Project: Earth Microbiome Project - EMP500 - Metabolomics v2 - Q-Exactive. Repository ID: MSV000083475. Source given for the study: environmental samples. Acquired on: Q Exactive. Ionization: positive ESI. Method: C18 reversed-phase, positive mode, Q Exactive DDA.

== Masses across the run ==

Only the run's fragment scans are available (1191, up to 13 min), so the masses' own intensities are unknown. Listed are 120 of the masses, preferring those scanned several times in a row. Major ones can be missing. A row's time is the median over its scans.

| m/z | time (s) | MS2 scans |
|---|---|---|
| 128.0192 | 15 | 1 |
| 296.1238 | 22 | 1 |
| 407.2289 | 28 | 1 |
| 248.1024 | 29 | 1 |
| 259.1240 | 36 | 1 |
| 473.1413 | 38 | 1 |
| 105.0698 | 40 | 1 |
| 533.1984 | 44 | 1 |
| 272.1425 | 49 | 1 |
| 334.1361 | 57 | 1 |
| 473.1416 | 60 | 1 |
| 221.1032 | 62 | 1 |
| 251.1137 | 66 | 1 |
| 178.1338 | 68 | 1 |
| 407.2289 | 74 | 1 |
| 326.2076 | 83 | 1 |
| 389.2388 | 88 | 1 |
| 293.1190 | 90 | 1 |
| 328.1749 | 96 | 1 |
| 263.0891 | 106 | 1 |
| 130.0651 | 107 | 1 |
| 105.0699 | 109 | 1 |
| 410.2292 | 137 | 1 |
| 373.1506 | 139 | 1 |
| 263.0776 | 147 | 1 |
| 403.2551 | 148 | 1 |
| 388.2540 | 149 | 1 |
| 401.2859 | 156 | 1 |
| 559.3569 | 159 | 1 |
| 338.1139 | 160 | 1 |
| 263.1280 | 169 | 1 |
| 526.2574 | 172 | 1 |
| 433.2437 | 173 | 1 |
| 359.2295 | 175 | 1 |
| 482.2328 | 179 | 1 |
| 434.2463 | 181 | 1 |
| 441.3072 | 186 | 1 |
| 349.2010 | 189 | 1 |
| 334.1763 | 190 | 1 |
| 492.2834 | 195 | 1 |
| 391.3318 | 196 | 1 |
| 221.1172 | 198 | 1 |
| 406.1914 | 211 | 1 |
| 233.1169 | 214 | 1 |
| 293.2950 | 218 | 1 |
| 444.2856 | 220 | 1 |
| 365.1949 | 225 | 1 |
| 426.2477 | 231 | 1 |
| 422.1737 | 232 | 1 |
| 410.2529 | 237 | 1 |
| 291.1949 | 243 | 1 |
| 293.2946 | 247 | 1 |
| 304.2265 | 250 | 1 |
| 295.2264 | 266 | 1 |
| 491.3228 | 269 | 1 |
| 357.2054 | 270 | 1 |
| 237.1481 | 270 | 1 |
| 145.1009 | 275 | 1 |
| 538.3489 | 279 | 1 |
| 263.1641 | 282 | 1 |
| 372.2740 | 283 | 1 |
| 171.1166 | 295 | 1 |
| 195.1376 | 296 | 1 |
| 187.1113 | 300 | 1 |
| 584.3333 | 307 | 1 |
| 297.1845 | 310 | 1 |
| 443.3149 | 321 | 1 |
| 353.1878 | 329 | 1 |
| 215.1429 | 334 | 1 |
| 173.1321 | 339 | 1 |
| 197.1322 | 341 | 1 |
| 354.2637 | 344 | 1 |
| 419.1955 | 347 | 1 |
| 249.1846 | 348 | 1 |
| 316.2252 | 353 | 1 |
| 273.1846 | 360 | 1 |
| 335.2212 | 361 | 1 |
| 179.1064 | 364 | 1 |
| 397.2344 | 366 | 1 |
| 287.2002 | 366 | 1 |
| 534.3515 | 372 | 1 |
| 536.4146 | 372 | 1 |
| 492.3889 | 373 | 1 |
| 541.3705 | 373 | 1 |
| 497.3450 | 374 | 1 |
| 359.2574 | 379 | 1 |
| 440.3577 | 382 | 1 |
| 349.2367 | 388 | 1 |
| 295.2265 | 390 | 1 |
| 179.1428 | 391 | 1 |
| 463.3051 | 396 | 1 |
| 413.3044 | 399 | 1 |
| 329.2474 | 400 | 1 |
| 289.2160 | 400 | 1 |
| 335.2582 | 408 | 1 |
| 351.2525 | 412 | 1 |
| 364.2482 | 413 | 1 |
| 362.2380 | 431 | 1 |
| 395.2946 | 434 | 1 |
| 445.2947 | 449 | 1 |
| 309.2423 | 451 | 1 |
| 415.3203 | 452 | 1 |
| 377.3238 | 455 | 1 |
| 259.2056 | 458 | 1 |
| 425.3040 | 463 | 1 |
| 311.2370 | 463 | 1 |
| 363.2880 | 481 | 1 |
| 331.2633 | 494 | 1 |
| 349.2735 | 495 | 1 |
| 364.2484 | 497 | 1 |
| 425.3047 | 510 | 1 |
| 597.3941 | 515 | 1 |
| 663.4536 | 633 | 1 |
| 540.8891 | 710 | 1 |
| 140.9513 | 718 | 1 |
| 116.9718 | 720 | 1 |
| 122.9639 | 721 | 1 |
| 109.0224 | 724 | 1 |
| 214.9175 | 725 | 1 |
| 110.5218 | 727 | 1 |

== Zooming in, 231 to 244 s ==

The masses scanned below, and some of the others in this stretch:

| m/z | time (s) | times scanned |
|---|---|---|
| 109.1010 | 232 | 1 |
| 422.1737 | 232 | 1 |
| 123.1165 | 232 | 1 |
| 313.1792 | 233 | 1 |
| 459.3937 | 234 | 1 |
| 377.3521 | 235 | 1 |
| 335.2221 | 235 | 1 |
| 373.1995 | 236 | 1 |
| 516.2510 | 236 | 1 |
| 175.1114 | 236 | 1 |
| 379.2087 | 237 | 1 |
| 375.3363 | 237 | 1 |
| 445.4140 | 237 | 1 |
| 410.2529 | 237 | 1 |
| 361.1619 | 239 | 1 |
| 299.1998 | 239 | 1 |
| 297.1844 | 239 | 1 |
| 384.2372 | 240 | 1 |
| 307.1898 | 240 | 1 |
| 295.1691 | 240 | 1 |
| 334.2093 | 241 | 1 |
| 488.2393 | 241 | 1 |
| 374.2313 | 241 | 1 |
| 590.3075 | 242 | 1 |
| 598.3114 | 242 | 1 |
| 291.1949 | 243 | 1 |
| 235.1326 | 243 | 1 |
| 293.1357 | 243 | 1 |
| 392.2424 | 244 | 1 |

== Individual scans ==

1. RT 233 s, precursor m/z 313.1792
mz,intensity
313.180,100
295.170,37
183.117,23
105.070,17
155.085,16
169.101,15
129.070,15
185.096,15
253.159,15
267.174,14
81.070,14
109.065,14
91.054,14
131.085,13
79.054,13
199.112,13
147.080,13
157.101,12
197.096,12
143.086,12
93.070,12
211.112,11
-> Ion formula C20H25O3+; adduct and structure open.
Assigned peaks: 313.180: C20H25O3+ precursor; 295.170: C20H23O2+ (loss of H2O); 267.174: C19H23O+ (loss of CH2O2); 253.159: C18H21O+ (loss of C2H4O2); 211.112: C15H15O+; 199.112: C14H15O+; 197.096: C14H13O+; 185.096: C13H13O+; 183.117: C14H15+; 169.101: C13H13+; 157.101: C12H13+; 155.085: C12H11+; 147.080: C10H11O+; 143.086: C11H11+; 129.070: C10H9+; 109.065: C7H9O+; 105.070: C8H9+; 93.070: C7H9+; 91.054: C7H7+; 81.070: C6H9+; 79.054: C6H7+

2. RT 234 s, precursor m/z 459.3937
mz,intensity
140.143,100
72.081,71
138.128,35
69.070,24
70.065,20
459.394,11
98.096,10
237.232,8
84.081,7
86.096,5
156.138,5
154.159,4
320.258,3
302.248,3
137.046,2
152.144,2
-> Ion formula C29H51N2O2+; adduct and structure open.
Assigned peaks: 459.394: C29H51N2O2+ precursor; 237.232: C15H29N2+; 156.138: C9H18NO+; 140.143: C9H18N+; 138.128: C9H16N+; 98.096: C6H12N+; 86.096: C5H12N+; 84.081: C5H10N+; 72.081: C4H10N+; 70.065: C4H8N+; 69.070: C5H9+

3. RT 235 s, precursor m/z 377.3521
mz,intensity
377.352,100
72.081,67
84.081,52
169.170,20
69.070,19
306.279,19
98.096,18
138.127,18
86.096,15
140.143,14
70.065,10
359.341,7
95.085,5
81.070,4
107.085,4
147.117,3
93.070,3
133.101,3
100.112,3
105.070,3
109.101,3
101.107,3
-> Likely formula C24H44N2O ([M+H]+, ion C24H45N2O+).
Assigned peaks: 377.352: C24H45N2O+ precursor; 359.341: C24H43N2+ (loss of H2O); 306.279: C20H36NO+ (loss of C4H9N); 169.170: C10H21N2+; 147.117: C11H15+; 140.143: C9H18N+; 138.127: C9H16N+; 133.101: C10H13+; 109.101: C8H13+; 107.085: C8H11+; 105.070: C8H9+; 101.107: C5H13N2+; 100.112: C6H14N+; 98.096: C6H12N+; 95.085: C7H11+; 93.070: C7H9+; 86.096: C5H12N+; 84.081: C5H10N+; 81.070: C6H9+; 72.081: C4H10N+; 70.065: C4H8N+; 69.070: C5H9+

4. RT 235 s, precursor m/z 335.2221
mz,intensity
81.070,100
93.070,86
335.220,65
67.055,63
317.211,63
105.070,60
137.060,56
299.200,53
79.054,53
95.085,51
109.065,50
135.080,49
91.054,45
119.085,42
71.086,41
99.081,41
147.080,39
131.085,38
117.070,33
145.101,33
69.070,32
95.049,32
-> Likely formula C20H30O4 ([M+H]+, ion C20H31O4+).
Assigned peaks: 335.220: C20H31O4+ precursor; 317.211: C20H29O3+ (loss of H2O); 299.200: C20H27O2+ (loss of 2 H2O); 147.080: C10H11O+; 145.101: C11H13+; 137.060: C8H9O2+; 135.080: C9H11O+; 119.085: C9H11+; 117.070: C9H9+; 109.065: C7H9O+; 105.070: C8H9+; 99.081: C6H11O+; 95.085: C7H11+; 95.049: C6H7O+; 93.070: C7H9+; 91.054: C7H7+; 81.070: C6H9+; 79.054: C6H7+; 71.086: C5H11+; 69.070: C5H9+; 67.055: C5H7+

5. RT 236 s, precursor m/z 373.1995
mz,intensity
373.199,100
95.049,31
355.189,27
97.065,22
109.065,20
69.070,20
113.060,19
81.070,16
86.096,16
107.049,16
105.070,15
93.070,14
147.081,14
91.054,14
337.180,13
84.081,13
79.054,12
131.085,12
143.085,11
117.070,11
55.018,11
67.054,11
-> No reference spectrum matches. No confident formula. Precursor loses H2O to 355.189. By mass alone: 143.085 C11H11+, 117.070 C9H9+, 113.060 C6H9O2+, 109.065 C7H9O+, 107.049 C7H7O+, 105.070 C8H9+, 97.065 C6H9O+, 95.049 C6H7O+, 93.070 C7H9+, 91.054 C7H7+, 86.096 C5H12N+, 84.081 C5H10N+, 81.070 C6H9+, 79.054 C6H7+, 69.070 C5H9+, 67.054 C5H7+, 55.018 C3H3O+.

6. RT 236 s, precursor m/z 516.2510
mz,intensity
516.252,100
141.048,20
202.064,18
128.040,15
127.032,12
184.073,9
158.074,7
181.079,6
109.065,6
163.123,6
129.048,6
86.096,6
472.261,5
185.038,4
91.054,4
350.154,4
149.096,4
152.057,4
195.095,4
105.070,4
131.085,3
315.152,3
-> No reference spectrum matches. No confident formula. Precursor loses CO2 to 472.261. By mass alone: 163.123 C10H15N2+, 149.096 C10H13O+, 109.065 C7H9O+, 105.070 C8H9+, 91.054 C7H7+, 86.096 C5H12N+.

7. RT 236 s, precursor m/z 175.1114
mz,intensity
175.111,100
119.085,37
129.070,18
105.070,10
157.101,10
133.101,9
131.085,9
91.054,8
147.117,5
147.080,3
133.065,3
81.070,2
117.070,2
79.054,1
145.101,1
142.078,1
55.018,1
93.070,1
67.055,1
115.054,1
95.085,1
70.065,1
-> Ion formula C12H15O+; adduct and structure open.
Assigned peaks: 175.111: C12H15O+ precursor; 157.101: C12H13+ (loss of H2O); 147.117: C11H15+ (loss of CO); 147.080: C10H11O+ (loss of C2H4); 133.101: C10H13+ (loss of C2H2O); 133.065: C9H9O+ (loss of C3H6); 129.070: C10H9+ (loss of C2H6O); 119.085: C9H11+ (loss of C3H4O); 117.070: C9H9+ (loss of C3H6O); 105.070: C8H9+ (loss of C4H6O); 91.054: C7H7+ (loss of C5H8O); 81.070: C6H9+ (loss of C6H6O)

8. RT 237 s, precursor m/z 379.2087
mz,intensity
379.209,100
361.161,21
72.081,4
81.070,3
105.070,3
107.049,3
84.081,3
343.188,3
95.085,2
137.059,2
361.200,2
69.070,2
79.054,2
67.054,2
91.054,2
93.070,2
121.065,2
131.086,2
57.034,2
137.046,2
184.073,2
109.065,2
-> Ion formula probably C17H27N6O4+. The call may need more than this one scan.
Assigned peaks: 379.209: C17H27N6O4+ precursor; 343.188: C17H23N6O2+ (loss of 2 H2O); 137.059: C8H9O2+; 137.046: C5H5N4O+; 121.065: C8H9O+; 109.065: C7H9O+; 107.049: C7H7O+; 105.070: C8H9+; 95.085: C7H11+; 93.070: C7H9+; 91.054: C7H7+; 84.081: C5H10N+; 81.070: C6H9+; 79.054: C6H7+; 72.081: C4H10N+; 69.070: C5H9+; 67.054: C5H7+; 57.034: C3H5O+
Chance of each structure for C17H26N6O4 [M+H]+: Gly-Arg-Phe, NCC(=O)NC(CCCN=C(N)N)C(=O)NC(Cc1ccccc1)C(=O)O: 0.39; none of these: 0.61

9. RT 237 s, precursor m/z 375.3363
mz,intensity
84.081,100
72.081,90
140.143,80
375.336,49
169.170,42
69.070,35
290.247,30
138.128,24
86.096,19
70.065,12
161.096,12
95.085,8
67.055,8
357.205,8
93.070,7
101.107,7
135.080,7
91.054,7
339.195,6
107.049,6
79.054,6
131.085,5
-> Likely formula C24H42N2O ([M+H]+, ion C24H43N2O+).
Assigned peaks: 375.336: C24H43N2O+ precursor; 290.247: C19H32NO+ (loss of C5H11N); 169.170: C10H21N2+; 161.096: C11H13O+; 140.143: C9H18N+; 138.128: C9H16N+; 135.080: C9H11O+; 107.049: C7H7O+; 101.107: C5H13N2+; 95.085: C7H11+; 93.070: C7H9+; 91.054: C7H7+; 86.096: C5H12N+; 84.081: C5H10N+; 79.054: C6H7+; 72.081: C4H10N+; 70.065: C4H8N+; 69.070: C5H9+; 67.055: C5H7+

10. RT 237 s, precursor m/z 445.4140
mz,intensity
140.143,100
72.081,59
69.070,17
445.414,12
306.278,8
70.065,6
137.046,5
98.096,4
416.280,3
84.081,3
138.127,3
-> [M+H]+ of C29H52N2O; best candidate, uncertain: CC(C)=CCNCCCCN(CC=C(C)C)CC1C(C)=CCC2C(C)(C)C(O)CCC12C.
Assigned peaks: 445.414: C29H53N2O+ precursor; 306.278: C20H36NO+; 140.143: C9H18N+; 72.081: C4H10N+; 70.065: C4H8N+; 69.070: C5H9+
Chance of each structure for C29H52N2O [M+H]+: CC(C)=CCNCCCCN(CC=C(C)C)CC1C(C)=CCC2C(C)(C)C(O)CCC12C: 0.58; none of these: 0.42

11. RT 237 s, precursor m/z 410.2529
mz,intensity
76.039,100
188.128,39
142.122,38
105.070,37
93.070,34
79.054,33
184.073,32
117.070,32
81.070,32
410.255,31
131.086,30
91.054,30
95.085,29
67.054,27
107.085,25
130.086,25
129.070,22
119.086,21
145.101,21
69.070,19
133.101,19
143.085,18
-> The ion is best explained as C22H36NO6+.
Assigned peaks: 410.255: C22H36NO6+ precursor; 188.128: C9H18NO3+; 145.101: C11H13+; 143.085: C11H11+; 142.122: C8H16NO+; 133.101: C10H13+; 130.086: C6H12NO2+; 129.070: C10H9+; 119.086: C9H11+; 117.070: C9H9+; 107.085: C8H11+; 105.070: C8H9+; 95.085: C7H11+; 93.070: C7H9+; 91.054: C7H7+; 81.070: C6H9+; 79.054: C6H7+; 76.039: C2H6NO2+; 69.070: C5H9+; 67.054: C5H7+

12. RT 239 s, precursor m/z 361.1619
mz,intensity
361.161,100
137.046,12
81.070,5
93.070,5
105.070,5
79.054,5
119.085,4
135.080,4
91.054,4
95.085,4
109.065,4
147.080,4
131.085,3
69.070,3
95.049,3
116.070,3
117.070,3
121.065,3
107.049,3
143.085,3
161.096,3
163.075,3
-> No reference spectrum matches. Tentative formulas, best first: C16H21N6O4+, score 0.57. The first would be C16H20N6O4 as [M+H]+. If C16H21N6O4+: peaks explained: 163.075 C10H11O2+, 161.096 C11H13O+, 147.080 C10H11O+, 143.085 C11H11+, 137.046 C5H5N4O+, 135.080 C9H11O+, 121.065 C8H9O+, 119.085 C9H11+, 117.070 C9H9+, 116.070 C5H10NO2+, 109.065 C7H9O+, 107.049 C7H7O+, 105.070 C8H9+, 95.085 C7H11+, 95.049 C6H7O+, 93.070 C7H9+, 91.054 C7H7+, 81.070 C6H9+, 79.054 C6H7+, 69.070 C5H9+.

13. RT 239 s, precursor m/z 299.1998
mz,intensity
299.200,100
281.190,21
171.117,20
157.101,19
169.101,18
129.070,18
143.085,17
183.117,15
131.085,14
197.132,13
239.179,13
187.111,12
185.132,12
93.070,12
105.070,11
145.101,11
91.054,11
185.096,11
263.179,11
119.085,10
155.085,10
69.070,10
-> Ion formula C20H27O2+; adduct and structure open.
Assigned peaks: 299.200: C20H27O2+ precursor; 281.190: C20H25O+ (loss of H2O); 263.179: C20H23+ (loss of 2 H2O); 239.179: C18H23+ (loss of C2H4O2); 197.132: C15H17+; 187.111: C13H15O+; 185.132: C14H17+; 185.096: C13H13O+; 183.117: C14H15+; 171.117: C13H15+; 169.101: C13H13+; 157.101: C12H13+; 155.085: C12H11+; 145.101: C11H13+; 143.085: C11H11+; 129.070: C10H9+; 119.085: C9H11+; 105.070: C8H9+; 93.070: C7H9+; 91.054: C7H7+; 69.070: C5H9+

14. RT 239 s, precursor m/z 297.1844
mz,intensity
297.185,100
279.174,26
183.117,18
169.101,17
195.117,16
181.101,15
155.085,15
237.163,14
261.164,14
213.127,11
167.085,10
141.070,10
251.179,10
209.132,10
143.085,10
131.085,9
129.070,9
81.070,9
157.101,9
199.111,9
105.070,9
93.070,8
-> Ion formula C20H25O2+; adduct and structure open.
Assigned peaks: 297.185: C20H25O2+ precursor; 279.174: C20H23O+ (loss of H2O); 261.164: C20H21+ (loss of 2 H2O); 251.179: C19H23+ (loss of CH2O2); 237.163: C18H21+ (loss of C2H4O2); 213.127: C15H17O+ (loss of C5H8O); 209.132: C16H17+ (loss of C4H8O2); 199.111: C14H15O+ (loss of C6H10O); 195.117: C15H15+; 183.117: C14H15+; 181.101: C14H13+; 169.101: C13H13+; 167.085: C13H11+; 157.101: C12H13+; 155.085: C12H11+; 143.085: C11H11+; 141.070: C11H9+; 129.070: C10H9+; 105.070: C8H9+; 93.070: C7H9+; 81.070: C6H9+

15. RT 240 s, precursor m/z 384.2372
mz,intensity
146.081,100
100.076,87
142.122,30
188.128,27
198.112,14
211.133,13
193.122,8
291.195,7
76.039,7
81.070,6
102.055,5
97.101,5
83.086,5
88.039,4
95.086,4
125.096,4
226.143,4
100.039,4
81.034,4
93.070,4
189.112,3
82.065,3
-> Ion formula probably C20H34NO6+.
Assigned peaks: 291.195: C18H27O3+ (loss of C2H7NO3); 211.133: C12H19O3+; 198.112: C10H16NO3+; 193.122: C12H17O2+; 188.128: C9H18NO3+; 146.081: C6H12NO3+; 142.122: C8H16NO+; 102.055: C4H8NO2+; 100.076: C5H10NO+; 97.101: C7H13+; 88.039: C3H6NO2+; 83.086: C6H11+; 81.070: C6H9+; 76.039: C2H6NO2+

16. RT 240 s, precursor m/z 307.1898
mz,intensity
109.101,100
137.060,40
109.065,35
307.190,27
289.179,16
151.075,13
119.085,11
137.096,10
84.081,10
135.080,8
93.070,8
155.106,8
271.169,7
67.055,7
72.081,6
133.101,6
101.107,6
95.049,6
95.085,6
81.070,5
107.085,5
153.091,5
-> Ion formula C18H27O4+; adduct and structure open.
Assigned peaks: 307.190: C18H27O4+ precursor; 289.179: C18H25O3+ (loss of H2O); 271.169: C18H23O2+ (loss of 2 H2O); 155.106: C9H15O2+; 153.091: C9H13O2+; 151.075: C9H11O2+; 137.096: C9H13O+; 137.060: C8H9O2+; 135.080: C9H11O+; 133.101: C10H13+; 119.085: C9H11+; 109.101: C8H13+; 109.065: C7H9O+; 107.085: C8H11+; 95.085: C7H11+; 95.049: C6H7O+; 93.070: C7H9+; 81.070: C6H9+; 67.055: C5H7+

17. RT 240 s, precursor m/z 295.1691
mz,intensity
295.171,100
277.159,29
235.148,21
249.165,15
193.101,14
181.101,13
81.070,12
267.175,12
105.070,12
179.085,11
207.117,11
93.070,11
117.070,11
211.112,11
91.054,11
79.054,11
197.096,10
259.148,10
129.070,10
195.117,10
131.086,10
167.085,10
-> Ion formula C20H23O2+; adduct and structure open.
Assigned peaks: 295.171: C20H23O2+ precursor; 277.159: C20H21O+ (loss of H2O); 267.175: C19H23O+ (loss of CO); 259.148: C20H19+ (loss of 2 H2O); 249.165: C19H21+ (loss of CH2O2); 235.148: C18H19+ (loss of C2H4O2); 211.112: C15H15O+ (loss of C5H8O); 207.117: C16H15+ (loss of C4H8O2); 197.096: C14H13O+ (loss of C6H10O); 195.117: C15H15+; 193.101: C15H13+; 181.101: C14H13+; 179.085: C14H11+; 167.085: C13H11+; 129.070: C10H9+; 117.070: C9H9+; 105.070: C8H9+; 93.070: C7H9+; 91.054: C7H7+; 81.070: C6H9+; 79.054: C6H7+

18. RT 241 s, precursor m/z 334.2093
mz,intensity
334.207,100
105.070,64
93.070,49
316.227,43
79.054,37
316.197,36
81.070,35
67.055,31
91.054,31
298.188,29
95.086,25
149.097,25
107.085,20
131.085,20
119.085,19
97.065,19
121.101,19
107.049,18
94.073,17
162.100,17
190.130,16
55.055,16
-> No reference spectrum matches. No confident formula. Precursor loses 2 H2O to 298.188. By mass alone: 149.097 C10H13O+, 121.101 C9H13+, 119.085 C9H11+, 107.085 C8H11+, 107.049 C7H7O+, 105.070 C8H9+, 97.065 C6H9O+, 95.086 C7H11+, 93.070 C7H9+, 91.054 C7H7+, 81.070 C6H9+, 79.054 C6H7+, 67.055 C5H7+, 55.055 C4H7+.

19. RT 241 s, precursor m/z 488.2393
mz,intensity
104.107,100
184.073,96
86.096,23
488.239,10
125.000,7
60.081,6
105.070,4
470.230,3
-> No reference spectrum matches. Tentative formulas, best first: C23H39NO8P+, score 0.68. The first would be C23H38NO8P as [M+H]+. If C23H39NO8P+: peaks explained: 184.073 C5H15NO4P+, 125.000 C2H6O4P+, 105.070 C8H9+, 104.107 C5H14NO+, 86.096 C5H12N+, 60.081 C3H10N+.

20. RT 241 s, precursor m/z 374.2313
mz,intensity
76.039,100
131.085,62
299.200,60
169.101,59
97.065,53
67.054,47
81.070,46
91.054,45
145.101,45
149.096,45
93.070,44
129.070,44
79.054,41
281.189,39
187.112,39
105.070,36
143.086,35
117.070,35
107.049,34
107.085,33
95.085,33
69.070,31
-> Ion formula C22H32NO4+; adduct and structure open. Likely class: Carboxylic acids and derivatives.
Assigned peaks: 299.200: C20H27O2+ (loss of C2H5NO2); 281.189: C20H25O+ (loss of C2H7NO3); 187.112: C13H15O+; 169.101: C13H13+; 149.096: C10H13O+; 145.101: C11H13+; 143.086: C11H11+; 129.070: C10H9+; 117.070: C9H9+; 107.085: C8H11+; 107.049: C7H7O+; 105.070: C8H9+; 97.065: C6H9O+; 95.085: C7H11+; 93.070: C7H9+; 91.054: C7H7+; 81.070: C6H9+; 79.054: C6H7+; 76.039: C2H6NO2+; 69.070: C5H9+; 67.054: C5H7+

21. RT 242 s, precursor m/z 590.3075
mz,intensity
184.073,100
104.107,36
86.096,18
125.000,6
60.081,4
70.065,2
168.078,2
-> Ion formula probably C28H49NO10P+.
Assigned peaks: 184.073: C5H15NO4P+; 125.000: C2H6O4P+; 104.107: C5H14NO+; 86.096: C5H12N+; 60.081: C3H10N+

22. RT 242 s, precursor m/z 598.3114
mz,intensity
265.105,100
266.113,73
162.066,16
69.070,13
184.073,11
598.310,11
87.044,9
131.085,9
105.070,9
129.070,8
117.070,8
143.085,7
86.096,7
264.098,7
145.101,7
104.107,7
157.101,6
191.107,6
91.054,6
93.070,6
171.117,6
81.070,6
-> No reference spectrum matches. Tentative formulas, best first: C32H44N3O8+, score 0.44. By mass alone: 171.117 C13H15+, 157.101 C12H13+, 145.101 C11H13+, 143.085 C11H11+, 129.070 C10H9+, 117.070 C9H9+, 105.070 C8H9+, 104.107 C5H14NO+, 93.070 C7H9+, 91.054 C7H7+, 87.044 C4H7O2+, 86.096 C5H12N+, 81.070 C6H9+, 69.070 C5H9+.

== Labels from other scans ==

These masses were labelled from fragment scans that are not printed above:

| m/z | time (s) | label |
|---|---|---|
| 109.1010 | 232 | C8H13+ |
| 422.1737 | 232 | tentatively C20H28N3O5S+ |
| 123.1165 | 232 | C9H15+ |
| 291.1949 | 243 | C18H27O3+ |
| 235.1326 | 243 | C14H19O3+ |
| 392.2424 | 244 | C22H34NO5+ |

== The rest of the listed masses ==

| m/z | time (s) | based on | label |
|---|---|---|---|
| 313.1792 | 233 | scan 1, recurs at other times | C20H25O3+ (perhaps background, or a peak's tail) |
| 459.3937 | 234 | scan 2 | C29H51N2O2+ |
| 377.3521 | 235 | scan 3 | probably C24H44N2O [M+H]+ |
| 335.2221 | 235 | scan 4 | probably C20H30O4 [M+H]+ |
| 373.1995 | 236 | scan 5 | unknown |
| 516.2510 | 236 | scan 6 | unknown |
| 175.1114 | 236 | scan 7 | C12H15O+ |
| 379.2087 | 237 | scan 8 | tentatively C17H27N6O4+ |
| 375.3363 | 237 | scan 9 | probably C24H42N2O [M+H]+ |
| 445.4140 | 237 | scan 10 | tentatively CC(C)=CCNCCCCN(CC=C(C)C)CC1C(C)=CCC2C(C)(C)C(O)CCC12C, C29H52N2O [M+H]+ |
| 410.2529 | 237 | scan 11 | C22H36NO6+ |
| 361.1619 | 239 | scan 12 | unknown |
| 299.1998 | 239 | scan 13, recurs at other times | C20H27O2+ (perhaps background, or a peak's tail) |
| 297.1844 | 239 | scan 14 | C20H25O2+ |
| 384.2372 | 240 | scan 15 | tentatively C20H34NO6+ |
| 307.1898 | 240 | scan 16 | C18H27O4+ |
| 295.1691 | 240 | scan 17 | C20H23O2+ |
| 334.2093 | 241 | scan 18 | unknown |
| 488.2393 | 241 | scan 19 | unknown |
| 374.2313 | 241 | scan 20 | C22H32NO4+ |
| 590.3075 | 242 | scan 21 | tentatively C28H49NO10P+ |
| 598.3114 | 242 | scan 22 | unknown |
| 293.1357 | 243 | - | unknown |